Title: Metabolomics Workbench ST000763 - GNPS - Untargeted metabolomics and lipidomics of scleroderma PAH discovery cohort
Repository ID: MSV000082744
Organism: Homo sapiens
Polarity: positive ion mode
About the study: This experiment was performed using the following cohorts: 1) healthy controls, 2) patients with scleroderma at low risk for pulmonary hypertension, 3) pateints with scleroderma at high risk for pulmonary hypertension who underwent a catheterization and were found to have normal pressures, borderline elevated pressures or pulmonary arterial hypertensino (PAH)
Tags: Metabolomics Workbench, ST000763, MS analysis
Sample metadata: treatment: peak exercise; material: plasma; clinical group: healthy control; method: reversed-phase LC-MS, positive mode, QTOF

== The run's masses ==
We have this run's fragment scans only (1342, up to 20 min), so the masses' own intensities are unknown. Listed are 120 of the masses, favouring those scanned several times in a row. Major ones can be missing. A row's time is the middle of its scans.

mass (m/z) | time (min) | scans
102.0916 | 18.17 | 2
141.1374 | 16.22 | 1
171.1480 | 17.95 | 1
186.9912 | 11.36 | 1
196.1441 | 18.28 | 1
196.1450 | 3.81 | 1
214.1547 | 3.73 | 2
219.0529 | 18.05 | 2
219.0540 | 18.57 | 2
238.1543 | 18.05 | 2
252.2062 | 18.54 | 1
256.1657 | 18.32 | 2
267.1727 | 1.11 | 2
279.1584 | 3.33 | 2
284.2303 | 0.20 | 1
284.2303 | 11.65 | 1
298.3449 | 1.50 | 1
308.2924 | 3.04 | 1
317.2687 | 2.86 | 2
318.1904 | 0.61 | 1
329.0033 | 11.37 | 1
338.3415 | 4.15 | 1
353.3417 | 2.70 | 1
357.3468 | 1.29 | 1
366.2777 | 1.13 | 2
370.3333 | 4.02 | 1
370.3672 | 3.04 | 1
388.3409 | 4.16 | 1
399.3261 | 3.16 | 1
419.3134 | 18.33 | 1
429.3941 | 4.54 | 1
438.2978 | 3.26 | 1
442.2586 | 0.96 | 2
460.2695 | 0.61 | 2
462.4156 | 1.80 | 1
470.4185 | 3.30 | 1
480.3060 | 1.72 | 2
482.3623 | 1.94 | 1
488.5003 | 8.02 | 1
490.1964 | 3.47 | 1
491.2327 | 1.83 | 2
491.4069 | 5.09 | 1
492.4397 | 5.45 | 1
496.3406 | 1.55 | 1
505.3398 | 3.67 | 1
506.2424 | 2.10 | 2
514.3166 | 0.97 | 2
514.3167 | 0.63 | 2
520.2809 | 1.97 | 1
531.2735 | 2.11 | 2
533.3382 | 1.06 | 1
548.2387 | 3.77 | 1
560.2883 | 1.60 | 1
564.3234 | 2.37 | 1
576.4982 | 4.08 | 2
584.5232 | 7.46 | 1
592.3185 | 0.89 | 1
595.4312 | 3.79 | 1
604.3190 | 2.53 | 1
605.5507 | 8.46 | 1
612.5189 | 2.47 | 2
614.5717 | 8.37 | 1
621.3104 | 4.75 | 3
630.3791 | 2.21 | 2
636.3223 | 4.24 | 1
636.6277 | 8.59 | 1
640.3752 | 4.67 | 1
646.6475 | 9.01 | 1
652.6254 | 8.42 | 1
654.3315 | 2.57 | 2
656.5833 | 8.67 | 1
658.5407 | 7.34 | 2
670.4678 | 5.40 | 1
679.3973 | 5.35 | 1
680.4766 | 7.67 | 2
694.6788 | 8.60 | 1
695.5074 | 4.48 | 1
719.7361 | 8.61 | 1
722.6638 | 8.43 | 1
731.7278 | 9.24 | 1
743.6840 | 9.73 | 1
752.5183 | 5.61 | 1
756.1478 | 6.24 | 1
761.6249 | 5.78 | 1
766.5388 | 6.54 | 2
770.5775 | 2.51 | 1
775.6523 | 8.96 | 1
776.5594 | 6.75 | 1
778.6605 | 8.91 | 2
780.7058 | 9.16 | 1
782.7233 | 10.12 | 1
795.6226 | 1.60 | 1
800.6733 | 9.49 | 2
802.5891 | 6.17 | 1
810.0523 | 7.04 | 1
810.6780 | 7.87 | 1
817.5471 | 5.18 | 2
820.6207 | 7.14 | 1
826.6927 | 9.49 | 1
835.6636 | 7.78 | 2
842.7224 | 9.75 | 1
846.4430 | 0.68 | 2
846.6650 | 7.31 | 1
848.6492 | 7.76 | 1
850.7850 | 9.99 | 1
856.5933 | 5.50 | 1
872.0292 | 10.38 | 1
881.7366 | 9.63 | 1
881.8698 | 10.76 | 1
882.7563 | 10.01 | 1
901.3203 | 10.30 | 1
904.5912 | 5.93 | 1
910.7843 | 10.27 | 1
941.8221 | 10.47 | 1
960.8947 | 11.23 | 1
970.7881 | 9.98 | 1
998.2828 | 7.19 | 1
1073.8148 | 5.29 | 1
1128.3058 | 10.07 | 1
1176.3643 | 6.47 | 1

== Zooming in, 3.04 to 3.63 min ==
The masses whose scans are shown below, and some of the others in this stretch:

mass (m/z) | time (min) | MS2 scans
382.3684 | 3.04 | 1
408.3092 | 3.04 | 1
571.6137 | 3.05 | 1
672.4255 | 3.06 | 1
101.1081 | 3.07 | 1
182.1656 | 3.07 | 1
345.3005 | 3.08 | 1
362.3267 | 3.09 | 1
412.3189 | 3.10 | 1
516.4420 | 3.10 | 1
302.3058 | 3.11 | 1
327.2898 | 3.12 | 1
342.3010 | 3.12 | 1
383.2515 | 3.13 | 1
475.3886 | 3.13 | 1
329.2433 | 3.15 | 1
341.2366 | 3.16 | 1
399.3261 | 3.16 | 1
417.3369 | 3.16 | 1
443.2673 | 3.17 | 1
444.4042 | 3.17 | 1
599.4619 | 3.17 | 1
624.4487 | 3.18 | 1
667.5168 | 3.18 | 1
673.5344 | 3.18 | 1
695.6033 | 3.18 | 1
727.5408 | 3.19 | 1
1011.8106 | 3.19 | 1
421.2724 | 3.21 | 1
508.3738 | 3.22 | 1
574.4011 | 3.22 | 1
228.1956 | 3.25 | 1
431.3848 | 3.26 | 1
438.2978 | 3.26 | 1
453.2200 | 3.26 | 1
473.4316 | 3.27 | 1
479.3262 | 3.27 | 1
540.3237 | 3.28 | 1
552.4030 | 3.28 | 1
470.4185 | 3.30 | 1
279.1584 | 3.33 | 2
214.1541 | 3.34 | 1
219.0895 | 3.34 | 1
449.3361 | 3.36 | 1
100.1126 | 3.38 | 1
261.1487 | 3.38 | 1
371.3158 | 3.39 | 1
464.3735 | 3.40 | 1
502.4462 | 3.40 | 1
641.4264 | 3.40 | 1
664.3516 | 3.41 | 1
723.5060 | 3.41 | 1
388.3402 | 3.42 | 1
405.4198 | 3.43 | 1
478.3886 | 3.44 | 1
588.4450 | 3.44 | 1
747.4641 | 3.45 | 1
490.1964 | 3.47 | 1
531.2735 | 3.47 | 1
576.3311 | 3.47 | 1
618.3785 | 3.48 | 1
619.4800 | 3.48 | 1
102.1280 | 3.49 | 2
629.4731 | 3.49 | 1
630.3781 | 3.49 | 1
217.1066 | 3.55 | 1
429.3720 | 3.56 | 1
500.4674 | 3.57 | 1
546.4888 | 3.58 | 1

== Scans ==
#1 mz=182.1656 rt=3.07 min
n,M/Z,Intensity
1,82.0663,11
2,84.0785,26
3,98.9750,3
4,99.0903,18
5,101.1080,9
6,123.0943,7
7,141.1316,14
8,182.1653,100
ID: Best ion formula, uncertain: C10H20N3+. This scan alone may not settle the call.

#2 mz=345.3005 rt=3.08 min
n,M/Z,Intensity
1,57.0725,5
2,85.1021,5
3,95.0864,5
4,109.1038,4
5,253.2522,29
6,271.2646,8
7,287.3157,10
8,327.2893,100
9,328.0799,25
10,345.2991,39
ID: Tentatively the lipid MG 17:0 (C20H40O4, [M+H]+). (p = 0.62).
Peak assignments:
- 85.1021 = C6H13+
- 95.0864 = C7H11+
- 253.2522 = C17H33O+ (loss of C3H8O3)
- 271.2646 = C17H35O2+ (loss of C3H6O2)
- 327.2893 = C20H39O3+ (loss of H2O)
- 345.2991 = C20H41O4+ (precursor)

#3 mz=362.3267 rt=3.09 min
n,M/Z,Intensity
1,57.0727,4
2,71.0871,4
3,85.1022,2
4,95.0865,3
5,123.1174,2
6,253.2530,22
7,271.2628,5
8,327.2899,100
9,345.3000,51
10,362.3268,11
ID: Comes out with scan 2, and together they fit one molecule, C20H40O4, as [M+H]+ there and [M+NH4]+ here. Probably MG 17:0, C20H40O4, as [M+NH4]+. (p = 0.83).
Peak assignments:
- 253.2530 = C17H33O+
- 271.2628 = C17H35O2+ (loss of C3H9NO2)
- 327.2899 = C20H39O3+ (loss of H2O + NH3)
- 345.3000 = C20H41O4+ (loss of NH3)
- 362.3268 = C20H44NO4+ (precursor)

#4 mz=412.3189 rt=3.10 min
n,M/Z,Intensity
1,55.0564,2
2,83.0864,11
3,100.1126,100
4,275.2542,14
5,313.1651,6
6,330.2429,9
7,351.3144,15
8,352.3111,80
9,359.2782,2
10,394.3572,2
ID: By mass alone: 100.1126 C6H14N+, 83.0864 C6H11+. Tentative formulas, best first: C27H42NO2+, score 0.31.

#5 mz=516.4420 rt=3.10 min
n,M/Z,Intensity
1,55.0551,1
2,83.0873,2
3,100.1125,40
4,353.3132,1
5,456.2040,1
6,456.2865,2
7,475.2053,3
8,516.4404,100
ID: By mass alone: 100.1125 C6H14N+. Tentative formulas, best first: C33H58NO3+, score 0.53. If right, neutral C33H57NO3, [M+H]+.

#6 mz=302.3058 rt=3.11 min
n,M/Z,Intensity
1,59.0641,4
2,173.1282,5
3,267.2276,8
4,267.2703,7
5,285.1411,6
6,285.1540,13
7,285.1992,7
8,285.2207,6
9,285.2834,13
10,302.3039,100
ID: Best ion formula, uncertain: C18H40NO2+.

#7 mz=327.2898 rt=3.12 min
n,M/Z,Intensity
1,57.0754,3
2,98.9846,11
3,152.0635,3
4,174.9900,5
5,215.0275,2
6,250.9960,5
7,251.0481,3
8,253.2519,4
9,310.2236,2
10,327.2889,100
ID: Best ion formula, uncertain: C20H39O3+. Another ion of the same compound would help confirm this.

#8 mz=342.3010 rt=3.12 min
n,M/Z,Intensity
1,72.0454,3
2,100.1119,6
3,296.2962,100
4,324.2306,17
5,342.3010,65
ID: [M+H]+ of C20H39NO3; a weak lead is CCCCCCCCCCCCCCCN1CC(O)CC1C(=O)O or something close to it. (p = 0.52).
Peak assignments:
- 100.1119 = C6H14N+
- 296.2962 = C19H38NO+ (loss of CH2O2)
- 342.3010 = C20H40NO3+ (precursor)

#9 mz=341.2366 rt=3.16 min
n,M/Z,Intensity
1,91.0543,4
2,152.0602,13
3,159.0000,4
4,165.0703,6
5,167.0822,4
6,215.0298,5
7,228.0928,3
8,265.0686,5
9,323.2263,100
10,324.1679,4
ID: Probably not a sample metabolite as such: calcium adduct ion, CaC18H37O3+. (p = 0.53)

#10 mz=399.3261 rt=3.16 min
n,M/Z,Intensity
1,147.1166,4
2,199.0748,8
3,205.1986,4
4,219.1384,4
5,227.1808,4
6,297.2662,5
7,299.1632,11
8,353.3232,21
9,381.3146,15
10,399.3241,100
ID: The ion is C27H43O2+.

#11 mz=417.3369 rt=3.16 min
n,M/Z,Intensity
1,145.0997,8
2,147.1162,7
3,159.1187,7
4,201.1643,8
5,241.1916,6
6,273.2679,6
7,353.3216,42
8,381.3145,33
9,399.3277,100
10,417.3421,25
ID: Ion C27H45O3+, likely [M+H]+ of C27H44O3; structure open. (p = 0.78). Likely class: Steroids and steroid derivatives.
Possible structures for C27H44O3 [M+H]+ (probability):
- DHCEO, CC(C)CCCC(C)C1CCC2C3=CC(=O)C4(O)CC(O)CCC4(C)C3CCC21C: 6%
- CC(C)CCCC(C)C1CCC2C3CC(=O)C4CC(=O)C(O)CC4(C)C3CCC12C: 6%
- CC(C)CCCC(C)C1CCC2C3C(=O)C(=O)C4CC(O)CCC4(C)C3CCC12C: 6%
- 2,22,25-trideoxyecdysone, CC(C)CCCC(C)C1CCC2(O)C3=CC(=O)C4CC(O)CCC4(C)C3CCC12C: 5%
- not listed: 77%
Peak assignments:
- 147.1162 = C11H15+
- 201.1643 = C15H21+
- 353.3216 = C26H41+ (loss of CH2O2 + H2O)
- 381.3145 = C27H41O+ (loss of 2 H2O)
- 399.3277 = C27H43O2+ (loss of H2O)

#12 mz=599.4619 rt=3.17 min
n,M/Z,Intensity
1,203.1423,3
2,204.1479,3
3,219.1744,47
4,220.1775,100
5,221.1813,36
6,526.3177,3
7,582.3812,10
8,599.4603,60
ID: Best ion formula, uncertain: C36H64NaO5+. Another ion of the same compound would help confirm this.

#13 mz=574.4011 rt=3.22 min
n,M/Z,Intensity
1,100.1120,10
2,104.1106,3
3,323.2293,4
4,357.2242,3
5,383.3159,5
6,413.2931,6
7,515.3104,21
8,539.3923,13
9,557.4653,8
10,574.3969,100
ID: By mass alone: 100.1120 C6H14N+.

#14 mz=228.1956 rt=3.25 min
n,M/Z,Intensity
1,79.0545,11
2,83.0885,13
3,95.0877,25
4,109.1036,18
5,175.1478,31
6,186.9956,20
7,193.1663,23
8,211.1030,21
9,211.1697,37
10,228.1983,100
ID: Losses from the precursor: NH3 to 211.1697.

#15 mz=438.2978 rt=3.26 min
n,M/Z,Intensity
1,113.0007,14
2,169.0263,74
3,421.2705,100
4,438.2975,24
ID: Losses from the precursor: NH3 to 421.2705. Tentative formulas, best first: C21H45NO6P+, score 0.79. If C21H45NO6P+: fragment formulas: 421.2705 C21H42O6P+, 169.0263 C4H10O5P+, 113.0007 CH6O4P+.

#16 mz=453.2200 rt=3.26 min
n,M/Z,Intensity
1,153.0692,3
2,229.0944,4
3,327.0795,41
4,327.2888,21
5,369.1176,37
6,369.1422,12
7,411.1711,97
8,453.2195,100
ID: Ion C27H34O4P+, likely [M+H]+ of C27H33O4P; structure open. (p = 0.94).
Possible structures for C27H33O4P [M+H]+ (probability):
- Tris(4-isopropylphenyl) phosphate, CC(C)c1ccc(OP(=O)(Oc2ccc(C(C)C)cc2)Oc2ccc(C(C)C)cc2)cc1: 11%
- Tris(2-isopropylphenyl) phosphate, CC(C)c1ccccc1OP(=O)(Oc1ccccc1C(C)C)Oc1ccccc1C(C)C: 6%
- not listed: 83%
Peak assignments:
- 327.0795 = C18H16O4P+
- 411.1711 = C24H28O4P+ (loss of C3H6)
- 453.2195 = C27H34O4P+ (precursor)

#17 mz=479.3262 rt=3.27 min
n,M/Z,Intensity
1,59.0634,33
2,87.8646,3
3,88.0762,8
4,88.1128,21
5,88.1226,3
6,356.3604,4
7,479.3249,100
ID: By mass alone: 88.1128 C5H14N+, 88.0762 C4H10NO+.

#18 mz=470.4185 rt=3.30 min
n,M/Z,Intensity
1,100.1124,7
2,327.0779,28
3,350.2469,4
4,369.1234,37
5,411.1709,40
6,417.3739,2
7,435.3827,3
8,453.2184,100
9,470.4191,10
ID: The ion is C28H56NO4+. This scan alone may not settle the call. Some main peaks are unassigned, so the spectrum may be mixed.

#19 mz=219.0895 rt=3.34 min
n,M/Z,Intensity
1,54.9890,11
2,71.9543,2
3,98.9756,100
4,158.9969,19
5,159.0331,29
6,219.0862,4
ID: Likely metal adduct ion. (p = 0.71)

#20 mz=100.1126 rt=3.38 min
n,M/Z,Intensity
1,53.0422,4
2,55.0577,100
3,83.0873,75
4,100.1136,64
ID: The ion is C6H14N+.

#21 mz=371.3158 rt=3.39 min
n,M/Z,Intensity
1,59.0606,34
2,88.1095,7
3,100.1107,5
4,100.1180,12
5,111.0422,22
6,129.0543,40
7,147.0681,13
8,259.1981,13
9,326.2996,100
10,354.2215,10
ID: The ion is C22H43O4+. This scan alone may not settle the call.

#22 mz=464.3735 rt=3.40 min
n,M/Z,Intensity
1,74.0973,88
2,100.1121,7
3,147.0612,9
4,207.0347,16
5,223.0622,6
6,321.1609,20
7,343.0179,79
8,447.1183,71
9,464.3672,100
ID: By mass alone: 100.1121 C6H14N+, 74.0973 C4H12N+.

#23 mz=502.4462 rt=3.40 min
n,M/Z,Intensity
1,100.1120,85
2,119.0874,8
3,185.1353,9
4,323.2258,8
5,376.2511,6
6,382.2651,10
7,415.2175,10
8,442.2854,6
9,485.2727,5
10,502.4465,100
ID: By mass alone: 100.1120 C6H14N+. Tentative formulas, best first: C29H60NO5+, score 0.09.

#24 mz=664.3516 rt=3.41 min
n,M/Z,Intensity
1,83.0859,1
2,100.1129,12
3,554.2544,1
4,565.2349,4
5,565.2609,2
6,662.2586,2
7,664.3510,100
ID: By mass alone: 100.1129 C6H14N+, 83.0859 C6H11+. Tentative formulas, best first: C31H54NO14+, score 0.19.

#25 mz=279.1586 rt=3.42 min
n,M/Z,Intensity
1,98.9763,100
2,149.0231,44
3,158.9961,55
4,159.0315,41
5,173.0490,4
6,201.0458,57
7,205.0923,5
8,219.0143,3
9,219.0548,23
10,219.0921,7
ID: Probably not a sample metabolite as such: calcium adduct ion, CaC10H27N2O4+. (p = 0.73)

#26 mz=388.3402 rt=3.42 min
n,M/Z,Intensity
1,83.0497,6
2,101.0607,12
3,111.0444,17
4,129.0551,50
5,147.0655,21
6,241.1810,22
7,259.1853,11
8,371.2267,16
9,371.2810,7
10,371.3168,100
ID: [M+NH4]+ of C22H42O4, probably Di(2-ethylhexyl) adipate, CCCCC(CC)COC(=O)CCCCC(=O)OCC(CC)CCCC. (p = 0.84).
Possible structures for C22H42O4 [M+NH4]+ (probability):
- Di(2-ethylhexyl) adipate, CCCCC(CC)COC(=O)CCCCC(=O)OCC(CC)CCCC: 84%
- Dioctyl adipate, CCCCCCCCOC(=O)CCCCC(=O)OCCCCCCCC: 7%
- not listed: 9%
Peak assignments:
- 83.0497 = C5H7O+
- 101.0607 = C5H9O2+
- 111.0444 = C6H7O2+
- 129.0551 = C6H9O3+
- 147.0655 = C6H11O4+
- 371.3168 = C22H43O4+ (loss of NH3)

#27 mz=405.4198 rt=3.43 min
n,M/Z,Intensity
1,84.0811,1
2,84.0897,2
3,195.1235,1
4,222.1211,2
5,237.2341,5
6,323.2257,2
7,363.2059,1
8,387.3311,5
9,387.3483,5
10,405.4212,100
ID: Best ion formula, uncertain: C27H53N2+.

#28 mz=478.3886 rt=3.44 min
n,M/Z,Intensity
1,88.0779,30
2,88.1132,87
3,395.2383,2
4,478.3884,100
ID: Best ion formula, uncertain: C29H52NO4+. This scan alone may not settle the call.

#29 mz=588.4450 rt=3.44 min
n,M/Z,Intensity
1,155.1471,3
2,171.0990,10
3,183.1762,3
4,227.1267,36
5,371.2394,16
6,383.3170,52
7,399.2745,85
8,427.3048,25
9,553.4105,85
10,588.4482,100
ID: Best ion formula, uncertain: C32H62NO8+.
Peak assignments:
- 227.1267 = C12H19O4+
- 383.3170 = C23H43O4+
- 399.2745 = C22H39O6+
- 427.3048 = C24H43O6+
- 553.4105 = C32H57O7+ (loss of H2O + NH3)
- 588.4482 = C32H62NO8+ (precursor)

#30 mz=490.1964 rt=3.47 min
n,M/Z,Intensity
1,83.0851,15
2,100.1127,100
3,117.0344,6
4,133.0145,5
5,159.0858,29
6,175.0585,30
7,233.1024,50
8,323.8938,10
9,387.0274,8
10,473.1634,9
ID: By mass alone: 100.1127 C6H14N+, 83.0851 C6H11+.

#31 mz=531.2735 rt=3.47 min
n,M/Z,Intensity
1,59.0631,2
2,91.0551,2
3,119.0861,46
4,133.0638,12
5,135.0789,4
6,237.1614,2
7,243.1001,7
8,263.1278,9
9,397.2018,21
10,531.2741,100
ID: Best ion formula, uncertain: C33H39O6+. Another ion of the same compound would help confirm this. (p = 0.71).
Peak assignments:
- 91.0551 = C7H7+
- 119.0861 = C9H11+
- 243.1001 = C15H15O3+
- 263.1278 = C15H19O4+
- 397.2018 = C24H29O5+
- 531.2741 = C33H39O6+ (precursor)

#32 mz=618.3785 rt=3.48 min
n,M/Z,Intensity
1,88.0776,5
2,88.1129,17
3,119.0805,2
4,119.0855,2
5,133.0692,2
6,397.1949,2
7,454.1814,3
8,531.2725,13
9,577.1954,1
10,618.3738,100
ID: By mass alone: 119.0855 C9H11+, 88.1129 C5H14N+.

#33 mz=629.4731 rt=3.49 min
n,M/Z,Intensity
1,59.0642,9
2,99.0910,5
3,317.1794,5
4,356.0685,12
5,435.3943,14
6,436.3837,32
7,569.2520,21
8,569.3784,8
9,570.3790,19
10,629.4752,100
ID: The ion is C34H65N2O8+. Another ion of the same compound would help confirm this.

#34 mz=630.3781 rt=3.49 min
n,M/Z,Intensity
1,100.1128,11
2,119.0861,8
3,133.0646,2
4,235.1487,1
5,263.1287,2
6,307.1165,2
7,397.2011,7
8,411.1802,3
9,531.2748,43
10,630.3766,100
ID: By mass alone: 119.0861 C9H11+, 100.1128 C6H14N+. Tentative formulas, best first: C39H52NO6+, score 0.20; C32H57NO9P+, score 0.15.

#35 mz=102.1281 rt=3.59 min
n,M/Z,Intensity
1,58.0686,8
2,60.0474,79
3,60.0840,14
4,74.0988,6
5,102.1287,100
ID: Best ion formula, uncertain: C6H16N+.

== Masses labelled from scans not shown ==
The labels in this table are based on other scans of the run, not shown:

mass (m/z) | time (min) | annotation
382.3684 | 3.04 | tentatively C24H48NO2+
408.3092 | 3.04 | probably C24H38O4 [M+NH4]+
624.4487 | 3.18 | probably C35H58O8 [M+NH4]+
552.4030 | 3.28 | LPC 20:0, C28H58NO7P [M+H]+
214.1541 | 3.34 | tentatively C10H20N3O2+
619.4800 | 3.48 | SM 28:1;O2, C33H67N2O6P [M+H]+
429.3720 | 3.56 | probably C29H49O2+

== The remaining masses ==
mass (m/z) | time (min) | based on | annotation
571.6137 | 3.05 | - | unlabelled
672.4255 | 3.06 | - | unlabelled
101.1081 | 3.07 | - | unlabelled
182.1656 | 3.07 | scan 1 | tentatively C10H20N3+
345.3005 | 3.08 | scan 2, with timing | probably [M+H]+ of the molecule that gives 362.3267 (likely MG 17:0)
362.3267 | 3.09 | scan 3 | likely MG 17:0, C20H40O4 [M+NH4]+
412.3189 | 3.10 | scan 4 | unlabelled
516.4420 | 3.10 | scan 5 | unlabelled
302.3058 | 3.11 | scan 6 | tentatively C18H40NO2+
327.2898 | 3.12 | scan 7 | tentatively C20H39O3+
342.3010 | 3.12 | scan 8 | tentatively CCCCCCCCCCCCCCCN1CC(O)CC1C(=O)O or an isomer, C20H39NO3 [M+H]+
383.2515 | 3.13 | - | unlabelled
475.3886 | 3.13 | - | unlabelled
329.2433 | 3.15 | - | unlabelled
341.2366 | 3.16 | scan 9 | probably a calcium adduct ion
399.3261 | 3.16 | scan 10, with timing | probably [M+H-H2O]+ of the molecule that gives 417.3369 (C27H44O3)
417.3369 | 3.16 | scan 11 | probably C27H44O3 [M+H]+
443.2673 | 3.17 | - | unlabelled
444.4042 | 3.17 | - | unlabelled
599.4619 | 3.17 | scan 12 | tentatively C36H64NaO5+
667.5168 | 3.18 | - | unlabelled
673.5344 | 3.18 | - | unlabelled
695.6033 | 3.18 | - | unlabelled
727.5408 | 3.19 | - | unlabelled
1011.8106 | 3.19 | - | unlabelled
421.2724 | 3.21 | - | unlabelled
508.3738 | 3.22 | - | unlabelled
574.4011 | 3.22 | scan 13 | unlabelled
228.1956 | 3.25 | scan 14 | unlabelled
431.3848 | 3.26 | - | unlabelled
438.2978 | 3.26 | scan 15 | unlabelled
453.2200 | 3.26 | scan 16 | probably C27H33O4P [M+H]+
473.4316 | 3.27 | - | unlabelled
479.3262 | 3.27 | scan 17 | unlabelled
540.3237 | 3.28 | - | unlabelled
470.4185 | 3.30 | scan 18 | probably C28H56NO4+ (the spectrum may be mixed)
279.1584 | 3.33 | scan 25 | probably a calcium adduct ion
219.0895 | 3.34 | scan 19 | probably a metal adduct ion
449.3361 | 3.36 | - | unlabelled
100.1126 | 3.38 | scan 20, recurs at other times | probably C6H14N+ (perhaps background, or a peak's tail)
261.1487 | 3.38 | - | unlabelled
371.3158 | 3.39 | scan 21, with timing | probably [M+H]+ of the molecule that gives 388.3402 (likely Di(2-ethylhexyl) adipate), usually a lab contaminant
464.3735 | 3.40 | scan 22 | unlabelled
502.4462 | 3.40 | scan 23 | unlabelled
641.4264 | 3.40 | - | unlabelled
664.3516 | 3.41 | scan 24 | unlabelled
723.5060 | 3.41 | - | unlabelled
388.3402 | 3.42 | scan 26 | likely Di(2-ethylhexyl) adipate, C22H42O4 [M+NH4]+, usually a lab contaminant
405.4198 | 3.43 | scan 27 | tentatively C27H53N2+
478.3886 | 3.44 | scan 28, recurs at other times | tentatively C29H52NO4+ (perhaps background, or a peak's tail)
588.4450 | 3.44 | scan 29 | tentatively C32H62NO8+
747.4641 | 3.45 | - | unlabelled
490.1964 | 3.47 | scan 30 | unlabelled
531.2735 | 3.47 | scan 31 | tentatively C33H39O6+
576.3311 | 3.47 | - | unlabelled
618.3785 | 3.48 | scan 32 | unlabelled
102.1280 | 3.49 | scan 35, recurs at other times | tentatively C6H16N+ (perhaps background, or a peak's tail)
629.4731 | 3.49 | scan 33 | probably C34H65N2O8+
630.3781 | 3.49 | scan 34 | unlabelled
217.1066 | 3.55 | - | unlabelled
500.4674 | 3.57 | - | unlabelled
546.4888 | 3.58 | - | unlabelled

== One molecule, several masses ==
- At 3.09 min, 2 masses probably come from one molecule, likely MG 17:0 (C20H40O4): 362.3267 [M+NH4]+ and 345.3005 [M+H]+.
- At 3.16 min, 2 masses probably come from one molecule, C27H44O3: 417.3369 [M+H]+ and 399.3261 [M+H-H2O]+.
- At 3.42 min, 2 masses probably come from one molecule, likely Di(2-ethylhexyl) adipate (C22H42O4), usually a lab contaminant: 388.3402 [M+NH4]+ and 371.3158 [M+H]+.